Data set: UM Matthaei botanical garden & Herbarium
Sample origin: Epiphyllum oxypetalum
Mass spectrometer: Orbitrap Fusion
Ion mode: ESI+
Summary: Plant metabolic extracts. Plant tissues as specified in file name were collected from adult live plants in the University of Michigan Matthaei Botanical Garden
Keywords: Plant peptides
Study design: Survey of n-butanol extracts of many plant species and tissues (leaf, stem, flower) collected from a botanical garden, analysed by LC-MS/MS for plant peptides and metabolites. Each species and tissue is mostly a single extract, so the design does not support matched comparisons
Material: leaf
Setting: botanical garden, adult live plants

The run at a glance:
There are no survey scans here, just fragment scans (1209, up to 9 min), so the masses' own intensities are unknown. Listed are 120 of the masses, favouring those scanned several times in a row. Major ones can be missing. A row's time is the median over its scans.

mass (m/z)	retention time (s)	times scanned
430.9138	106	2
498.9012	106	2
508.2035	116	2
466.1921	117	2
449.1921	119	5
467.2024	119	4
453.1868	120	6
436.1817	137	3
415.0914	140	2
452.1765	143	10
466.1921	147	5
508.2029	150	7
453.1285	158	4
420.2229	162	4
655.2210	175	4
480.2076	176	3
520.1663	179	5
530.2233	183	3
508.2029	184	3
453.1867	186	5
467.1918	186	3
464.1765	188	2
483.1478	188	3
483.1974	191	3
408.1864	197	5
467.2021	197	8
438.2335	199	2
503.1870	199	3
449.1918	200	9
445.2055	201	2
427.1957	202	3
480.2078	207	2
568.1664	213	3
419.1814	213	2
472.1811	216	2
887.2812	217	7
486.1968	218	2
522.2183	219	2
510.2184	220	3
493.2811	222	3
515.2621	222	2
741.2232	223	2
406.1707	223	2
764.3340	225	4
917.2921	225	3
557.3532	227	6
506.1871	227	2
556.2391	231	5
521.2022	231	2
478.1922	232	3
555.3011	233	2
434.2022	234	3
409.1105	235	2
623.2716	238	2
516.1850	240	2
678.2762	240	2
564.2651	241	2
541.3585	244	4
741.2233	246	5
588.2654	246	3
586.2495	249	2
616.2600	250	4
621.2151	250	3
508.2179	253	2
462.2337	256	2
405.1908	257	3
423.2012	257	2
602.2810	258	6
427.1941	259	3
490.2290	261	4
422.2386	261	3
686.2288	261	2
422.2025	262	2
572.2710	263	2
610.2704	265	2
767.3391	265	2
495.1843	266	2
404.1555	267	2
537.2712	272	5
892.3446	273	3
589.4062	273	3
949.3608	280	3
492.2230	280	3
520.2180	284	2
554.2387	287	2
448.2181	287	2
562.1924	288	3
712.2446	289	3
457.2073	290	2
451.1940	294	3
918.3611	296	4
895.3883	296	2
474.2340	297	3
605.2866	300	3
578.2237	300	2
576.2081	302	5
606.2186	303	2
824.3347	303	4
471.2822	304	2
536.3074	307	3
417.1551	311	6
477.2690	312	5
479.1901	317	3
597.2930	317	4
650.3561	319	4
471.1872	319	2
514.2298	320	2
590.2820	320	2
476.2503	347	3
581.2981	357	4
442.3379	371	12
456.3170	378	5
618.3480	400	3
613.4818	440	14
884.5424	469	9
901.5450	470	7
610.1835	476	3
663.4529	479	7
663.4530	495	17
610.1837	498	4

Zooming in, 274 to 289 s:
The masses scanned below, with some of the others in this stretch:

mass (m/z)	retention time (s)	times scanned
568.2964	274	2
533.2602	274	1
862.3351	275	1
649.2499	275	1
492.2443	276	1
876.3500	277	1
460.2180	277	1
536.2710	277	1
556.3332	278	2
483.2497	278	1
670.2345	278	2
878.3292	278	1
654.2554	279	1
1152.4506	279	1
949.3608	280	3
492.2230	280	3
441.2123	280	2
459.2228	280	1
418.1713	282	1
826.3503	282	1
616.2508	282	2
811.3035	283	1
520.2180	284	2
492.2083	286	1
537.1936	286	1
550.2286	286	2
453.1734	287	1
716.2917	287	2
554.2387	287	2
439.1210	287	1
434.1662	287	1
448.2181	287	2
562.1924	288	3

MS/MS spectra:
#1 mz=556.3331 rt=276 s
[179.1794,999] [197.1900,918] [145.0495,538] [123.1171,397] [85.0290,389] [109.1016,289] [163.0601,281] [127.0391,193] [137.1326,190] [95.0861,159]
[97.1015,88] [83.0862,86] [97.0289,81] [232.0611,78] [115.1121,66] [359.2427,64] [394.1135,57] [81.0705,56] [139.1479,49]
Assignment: Tentatively CC(CCC1C(C)CC(OC2OC(CO)C(O)C(O)C2O)CC1(C)C)OC1OC(CO)C(O)C(O)C1O or a related isomer (C25H46O12, [M+NH4]+). Estimated probability 0.51.
Peaks:
  81.0705 C6H9+
  83.0862 C6H11+
  85.0290 C4H5O2+
  95.0861 C7H11+
  97.0289 C5H5O2+
  97.1015 C7H13+
  109.1016 C8H13+
  115.1121 C7H15O+
  123.1171 C9H15+
  127.0391 C6H7O3+
  137.1326 C10H17+
  139.1479 C10H19+
  145.0495 C6H9O4+
  163.0601 C6H11O5+
  179.1794 C13H23+
  197.1900 C13H25O+
  232.0611 C12H10NO4+
  359.2427 C19H35O6+

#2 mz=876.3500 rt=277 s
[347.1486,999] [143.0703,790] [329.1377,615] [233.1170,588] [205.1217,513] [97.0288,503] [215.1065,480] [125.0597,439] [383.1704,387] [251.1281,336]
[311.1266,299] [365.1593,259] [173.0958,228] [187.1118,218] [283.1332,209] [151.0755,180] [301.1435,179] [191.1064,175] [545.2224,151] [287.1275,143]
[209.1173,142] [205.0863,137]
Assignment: Fragments with one fitting formula: 143.0703 C7H11O3+, 125.0597 C7H9O2+, 97.0288 C5H5O2+.

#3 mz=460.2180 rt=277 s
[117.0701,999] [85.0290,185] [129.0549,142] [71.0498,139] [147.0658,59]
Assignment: Tentatively CC1OC(OCC2OC(OCC=Cc3ccccc3)C(O)C(O)C2O)C(O)C(O)C1O or a related isomer (C21H30O10, [M+NH4]+). Estimated probability 0.51. Class: Fatty Acyls.
Structure candidates for C21H30O10 [M+NH4]+, most likely first:
  CC1OC(OCC2OC(OCC=Cc3ccccc3)C(O)C(O)C2O)C(O)C(O)C1O 0.33
  none of these 0.67
Peaks:
  71.0498 C4H7O+
  85.0290 C4H5O2+
  117.0701 C9H9+
  129.0549 C6H9O3+
  147.0658 C6H11O4+

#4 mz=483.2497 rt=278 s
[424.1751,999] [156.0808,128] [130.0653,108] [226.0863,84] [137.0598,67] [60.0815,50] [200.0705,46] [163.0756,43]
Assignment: Losses from the precursor: C3H9N to 424.1751. Fragments with one fitting formula: 156.0808 C11H10N+, 130.0653 C9H8N+.

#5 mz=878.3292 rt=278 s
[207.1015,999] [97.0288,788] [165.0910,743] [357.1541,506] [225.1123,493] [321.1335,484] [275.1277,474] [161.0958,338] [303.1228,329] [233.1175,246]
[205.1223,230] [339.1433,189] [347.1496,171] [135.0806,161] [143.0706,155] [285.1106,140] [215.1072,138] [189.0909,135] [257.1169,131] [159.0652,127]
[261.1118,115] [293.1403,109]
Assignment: Ion formula probably C38H56NO22+. This ion alone may not settle the call. Estimated probability 0.55.
Peaks:
  97.0288 C5H5O2+
  135.0806 C9H11O+
  143.0706 C7H11O3+
  159.0652 C7H11O4+
  161.0958 C11H13O+
  165.0910 C10H13O2+
  189.0909 C12H13O2+
  205.1223 C13H17O2+
  207.1015 C12H15O3+
  215.1072 C14H15O2+
  225.1123 C12H17O4+
  233.1175 C14H17O3+
  257.1169 C16H17O3+
  261.1118 C15H17O4+
  275.1277 C16H19O4+
  293.1403 C19H19NO2+•
  303.1228 C17H19O5+
  321.1335 C17H21O6+
  339.1433 C17H23O7+
  347.1496 C19H23O6+
  357.1541 C17H25O8+

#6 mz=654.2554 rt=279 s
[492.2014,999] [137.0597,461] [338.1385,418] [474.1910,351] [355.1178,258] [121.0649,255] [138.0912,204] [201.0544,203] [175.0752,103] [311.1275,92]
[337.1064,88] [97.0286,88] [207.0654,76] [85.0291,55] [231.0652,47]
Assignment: Likely formula C34H39NO12 ([M+H]+, ion C34H40NO12+). Estimated probability 0.95.
Peaks:
  85.0291 C4H5O2+
  97.0286 C5H5O2+
  121.0649 C8H9O+
  137.0597 C8H9O2+
  138.0912 C8H12NO+
  175.0752 C11H11O2+
  201.0544 C12H9O3+
  207.0654 C11H11O4+
  231.0652 C13H11O4+
  311.1275 C19H19O4+
  337.1064 C20H17O5+
  338.1385 C20H20NO4+
  355.1178 C20H19O6+
  474.1910 C28H28NO6+
  492.2014 C28H30NO7+

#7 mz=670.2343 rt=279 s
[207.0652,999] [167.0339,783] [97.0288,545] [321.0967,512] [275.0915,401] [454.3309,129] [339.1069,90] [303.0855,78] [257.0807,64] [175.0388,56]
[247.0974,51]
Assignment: Likely formula C30H36O16 ([M+NH4]+, ion C30H40NO16+). Estimated probability 0.99.
Peaks:
  97.0288 C5H5O2+
  167.0339 C8H7O4+
  175.0388 C10H7O3+
  207.0652 C11H11O4+
  247.0974 C14H15O4+
  257.0807 C15H13O4+
  275.0915 C15H15O5+
  303.0855 C16H15O6+
  321.0967 C16H17O7+
  339.1069 C16H19O8+

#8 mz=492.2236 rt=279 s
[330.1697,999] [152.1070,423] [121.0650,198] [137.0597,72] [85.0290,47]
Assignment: Likely formula C25H33NO9 ([M+H]+, ion C25H34NO9+). Estimated probability 0.99.
Structure candidates for C25H33NO9 [M+H]+, most likely first:
  COc1cc(CCC(=O)N(C)CCc2ccc(OC3OC(CO)C(O)C(O)C3O)cc2)ccc1O (in silico) 0.10
  none of these 0.90
Peaks:
  85.0290 C4H5O2+
  121.0650 C8H9O+
  137.0597 C8H9O2+
  152.1070 C9H14NO+
  330.1697 C19H24NO4+

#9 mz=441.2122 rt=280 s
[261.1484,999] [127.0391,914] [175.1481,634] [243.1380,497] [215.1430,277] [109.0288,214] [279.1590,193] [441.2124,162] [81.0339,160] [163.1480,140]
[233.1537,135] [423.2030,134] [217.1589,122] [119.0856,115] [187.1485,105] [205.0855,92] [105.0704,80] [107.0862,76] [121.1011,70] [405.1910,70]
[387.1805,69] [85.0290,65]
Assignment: The ion is C22H33O9+. Estimated probability 0.96.
Peaks:
  81.0339 C5H5O+
  85.0290 C4H5O2+
  105.0704 C8H9+
  107.0862 C8H11+
  109.0288 C6H5O2+
  119.0856 C9H11+
  121.1011 C9H13+
  127.0391 C6H7O3+
  163.1480 C12H19+
  175.1481 C13H19+
  187.1485 C14H19+
  205.0855 C12H13O3+
  215.1430 C15H19O+
  217.1589 C15H21O+
  233.1537 C15H21O2+
  243.1380 C16H19O2+
  261.1484 C16H21O3+
  279.1590 C16H23O4+
  387.1805 C22H27O6+ (loss of 3 H2O)
  405.1910 C22H29O7+ (loss of 2 H2O)
  423.2030 C22H31O8+ (loss of H2O)
  441.2124 precursor

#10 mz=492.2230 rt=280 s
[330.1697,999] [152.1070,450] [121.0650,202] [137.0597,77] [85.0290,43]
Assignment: The ion is C25H34NO9+. Estimated probability 0.99. Class: Organooxygen compounds.
Peaks:
  85.0290 C4H5O2+
  121.0650 C8H9O+
  137.0597 C8H9O2+
  152.1070 C9H14NO+
  330.1697 C19H24NO4+

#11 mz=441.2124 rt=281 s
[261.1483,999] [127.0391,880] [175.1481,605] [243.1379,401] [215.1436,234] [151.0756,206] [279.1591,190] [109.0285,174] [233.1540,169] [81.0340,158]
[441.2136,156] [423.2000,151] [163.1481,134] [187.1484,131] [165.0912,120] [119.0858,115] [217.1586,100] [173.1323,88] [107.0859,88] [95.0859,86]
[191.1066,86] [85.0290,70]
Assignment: The ion is C22H33O9+. Estimated probability 0.96.
Peaks:
  81.0340 C5H5O+
  85.0290 C4H5O2+
  95.0859 C7H11+
  107.0859 C8H11+
  109.0285 C6H5O2+
  119.0858 C9H11+
  127.0391 C6H7O3+
  151.0756 C9H11O2+
  163.1481 C12H19+
  165.0912 C10H13O2+
  173.1323 C13H17+
  175.1481 C13H19+
  187.1484 C14H19+
  191.1066 C12H15O2+
  215.1436 C15H19O+
  217.1586 C15H21O+
  233.1540 C15H21O2+
  243.1379 C16H19O2+
  261.1483 C16H21O3+
  279.1591 C16H23O4+
  423.2000 C22H31O8+ (loss of H2O)
  441.2136 precursor

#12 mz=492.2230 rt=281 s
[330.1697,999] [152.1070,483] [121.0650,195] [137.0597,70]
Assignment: Likely formula C25H33NO9 ([M+H]+, ion C25H34NO9+). Estimated probability 0.99.
Structure candidates for C25H33NO9 [M+H]+, most likely first:
  COc1cc(CCC(=O)N(C)CCc2ccc(OC3OC(CO)C(O)C(O)C3O)cc2)ccc1O (in silico) 0.10
  none of these 0.90
Peaks:
  121.0650 C8H9O+
  137.0597 C8H9O2+
  152.1070 C9H14NO+
  330.1697 C19H24NO4+

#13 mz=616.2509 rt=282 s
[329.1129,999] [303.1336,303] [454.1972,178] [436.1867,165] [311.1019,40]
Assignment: Losses from the precursor: C6H10O5 to 454.1972, C6H12O6 to 436.1867.

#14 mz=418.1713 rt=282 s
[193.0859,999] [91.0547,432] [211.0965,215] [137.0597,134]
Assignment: Likely formula C18H24O10 ([M+NH4]+, ion C18H28NO10+). Estimated probability 0.98. Class: Organooxygen compounds.
Peaks:
  91.0547 C7H7+
  137.0597 C8H9O2+
  193.0859 C11H13O3+
  211.0965 C11H15O4+

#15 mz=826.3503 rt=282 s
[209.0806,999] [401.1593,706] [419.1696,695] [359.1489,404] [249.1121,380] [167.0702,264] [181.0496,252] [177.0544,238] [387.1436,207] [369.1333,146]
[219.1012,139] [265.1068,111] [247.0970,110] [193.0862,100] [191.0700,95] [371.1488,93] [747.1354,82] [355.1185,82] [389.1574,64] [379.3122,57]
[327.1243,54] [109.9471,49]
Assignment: Likely formula C39H52O18 ([M+NH4]+, ion C39H56NO18+). Estimated probability 0.87.
Peaks:
  167.0702 C9H11O3+
  177.0544 C10H9O3+
  181.0496 C9H9O4+
  191.0700 C11H11O3+
  193.0862 C11H13O3+
  209.0806 C11H13O4+
  219.1012 C13H15O3+
  247.0970 C14H15O4+
  249.1121 C14H17O4+
  265.1068 C14H17O5+
  355.1185 C20H19O6+
  359.1489 C20H23O6+
  369.1333 C21H21O6+
  371.1488 C21H23O6+
  387.1436 C21H23O7+
  401.1593 C22H25O7+
  419.1696 C22H27O8+

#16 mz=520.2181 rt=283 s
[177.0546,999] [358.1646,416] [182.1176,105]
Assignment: Likely formula C26H33NO10 ([M+H]+, ion C26H34NO10+). Estimated probability 0.99.
Peaks:
  177.0546 C10H9O3+
  182.1176 C10H16NO2+
  358.1646 C20H24NO5+

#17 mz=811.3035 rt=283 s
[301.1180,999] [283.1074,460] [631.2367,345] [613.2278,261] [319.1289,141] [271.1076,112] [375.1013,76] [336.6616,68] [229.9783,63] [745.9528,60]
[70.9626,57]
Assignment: Ion formula probably C39H47N4O15+. Estimated probability 0.60.
Peaks:
  271.1076 C15H15N2O3+
  283.1074 C16H15N2O3+
  301.1180 C16H17N2O4+
  319.1289 C16H19N2O5+
  375.1013 C26H15O3+

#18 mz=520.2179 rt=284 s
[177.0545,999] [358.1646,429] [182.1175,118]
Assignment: Likely formula C26H33NO10 ([M+H]+, ion C26H34NO10+). Estimated probability 0.99.
Peaks:
  177.0545 C10H9O3+
  182.1175 C10H16NO2+
  358.1646 C20H24NO5+

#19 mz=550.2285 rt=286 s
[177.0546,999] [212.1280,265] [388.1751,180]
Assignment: Likely formula C27H35NO11 ([M+H]+, ion C27H36NO11+). Estimated probability 0.98.
Peaks:
  177.0546 C10H9O3+
  212.1280 C11H18NO3+
  388.1751 C21H26NO6+

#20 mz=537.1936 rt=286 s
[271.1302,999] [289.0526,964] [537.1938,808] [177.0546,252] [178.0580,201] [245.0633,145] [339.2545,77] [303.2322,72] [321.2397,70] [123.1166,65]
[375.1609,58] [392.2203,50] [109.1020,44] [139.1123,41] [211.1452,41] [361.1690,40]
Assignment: Ion formula probably C24H34NaO12+. Estimated probability 0.63.
Peaks:
  109.1020 C8H13+
  123.1166 C9H15+
  139.1123 C9H15O+
  177.0546 C10H9O3+
  245.0633 C8H14NaO7+
  271.1302 C15H20NaO3+
  289.0526 C9H14NaO9+
  303.2322 C20H31O2+
  537.1938 precursor

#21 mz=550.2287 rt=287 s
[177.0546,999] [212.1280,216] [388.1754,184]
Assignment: Likely formula C27H35NO11 ([M+H]+, ion C27H36NO11+). Estimated probability 0.98.
Peaks:
  177.0546 C10H9O3+
  212.1280 C11H18NO3+
  388.1754 C21H26NO6+

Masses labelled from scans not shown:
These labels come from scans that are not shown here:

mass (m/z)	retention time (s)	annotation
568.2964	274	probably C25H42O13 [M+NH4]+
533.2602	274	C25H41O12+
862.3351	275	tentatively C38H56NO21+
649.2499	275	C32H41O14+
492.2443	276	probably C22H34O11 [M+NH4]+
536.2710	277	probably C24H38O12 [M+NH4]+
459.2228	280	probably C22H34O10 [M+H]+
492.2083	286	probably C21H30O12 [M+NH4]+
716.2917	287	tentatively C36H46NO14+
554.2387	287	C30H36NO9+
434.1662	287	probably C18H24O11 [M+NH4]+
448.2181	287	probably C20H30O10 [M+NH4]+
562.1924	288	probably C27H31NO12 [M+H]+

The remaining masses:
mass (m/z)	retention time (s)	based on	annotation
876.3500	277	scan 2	unknown
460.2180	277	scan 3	tentatively CC1OC(OCC2OC(OCC=Cc3ccccc3)C(O)C(O)C2O)C(O)C(O)C1O or an isomer, C21H30O10 [M+NH4]+
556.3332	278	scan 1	tentatively CC(CCC1C(C)CC(OC2OC(CO)C(O)C(O)C2O)CC1(C)C)OC1OC(CO)C(O)C(O)C1O or an isomer, C25H46O12 [M+NH4]+
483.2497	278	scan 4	unknown
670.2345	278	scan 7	probably C30H36O16 [M+NH4]+
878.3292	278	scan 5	tentatively C38H56NO22+
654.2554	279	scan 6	probably C34H39NO12 [M+H]+
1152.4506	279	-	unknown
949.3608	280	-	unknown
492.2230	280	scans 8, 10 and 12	probably C25H33NO9 [M+H]+
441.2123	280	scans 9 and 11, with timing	probably [M+H-H2O]+ of the molecule that gives 459.2228 (C22H34O10)
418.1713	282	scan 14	probably C18H24O10 [M+NH4]+
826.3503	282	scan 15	probably C39H52O18 [M+NH4]+
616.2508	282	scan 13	unknown
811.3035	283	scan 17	tentatively C39H47N4O15+
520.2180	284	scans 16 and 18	probably C26H33NO10 [M+H]+
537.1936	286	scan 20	tentatively C24H34NaO12+
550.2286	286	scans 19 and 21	probably C27H35NO11 [M+H]+
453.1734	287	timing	probably [M+Na]+ of the molecule that gives 448.2181 (C20H30O10)
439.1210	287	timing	probably [M+Na]+ of the molecule that gives 434.1662 (C18H24O11)

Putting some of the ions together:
- At 280 s, 2 masses probably come from one molecule, C22H34O10: 459.2228 [M+H]+ and 441.2123 [M+H-H2O]+.
- At 287 s, 2 masses probably come from one molecule, C18H24O11: 434.1662 [M+NH4]+ and 439.1210 [M+Na]+.
- At 287 s, 2 masses probably come from one molecule, C20H30O10: 448.2181 [M+NH4]+ and 453.1734 [M+Na]+.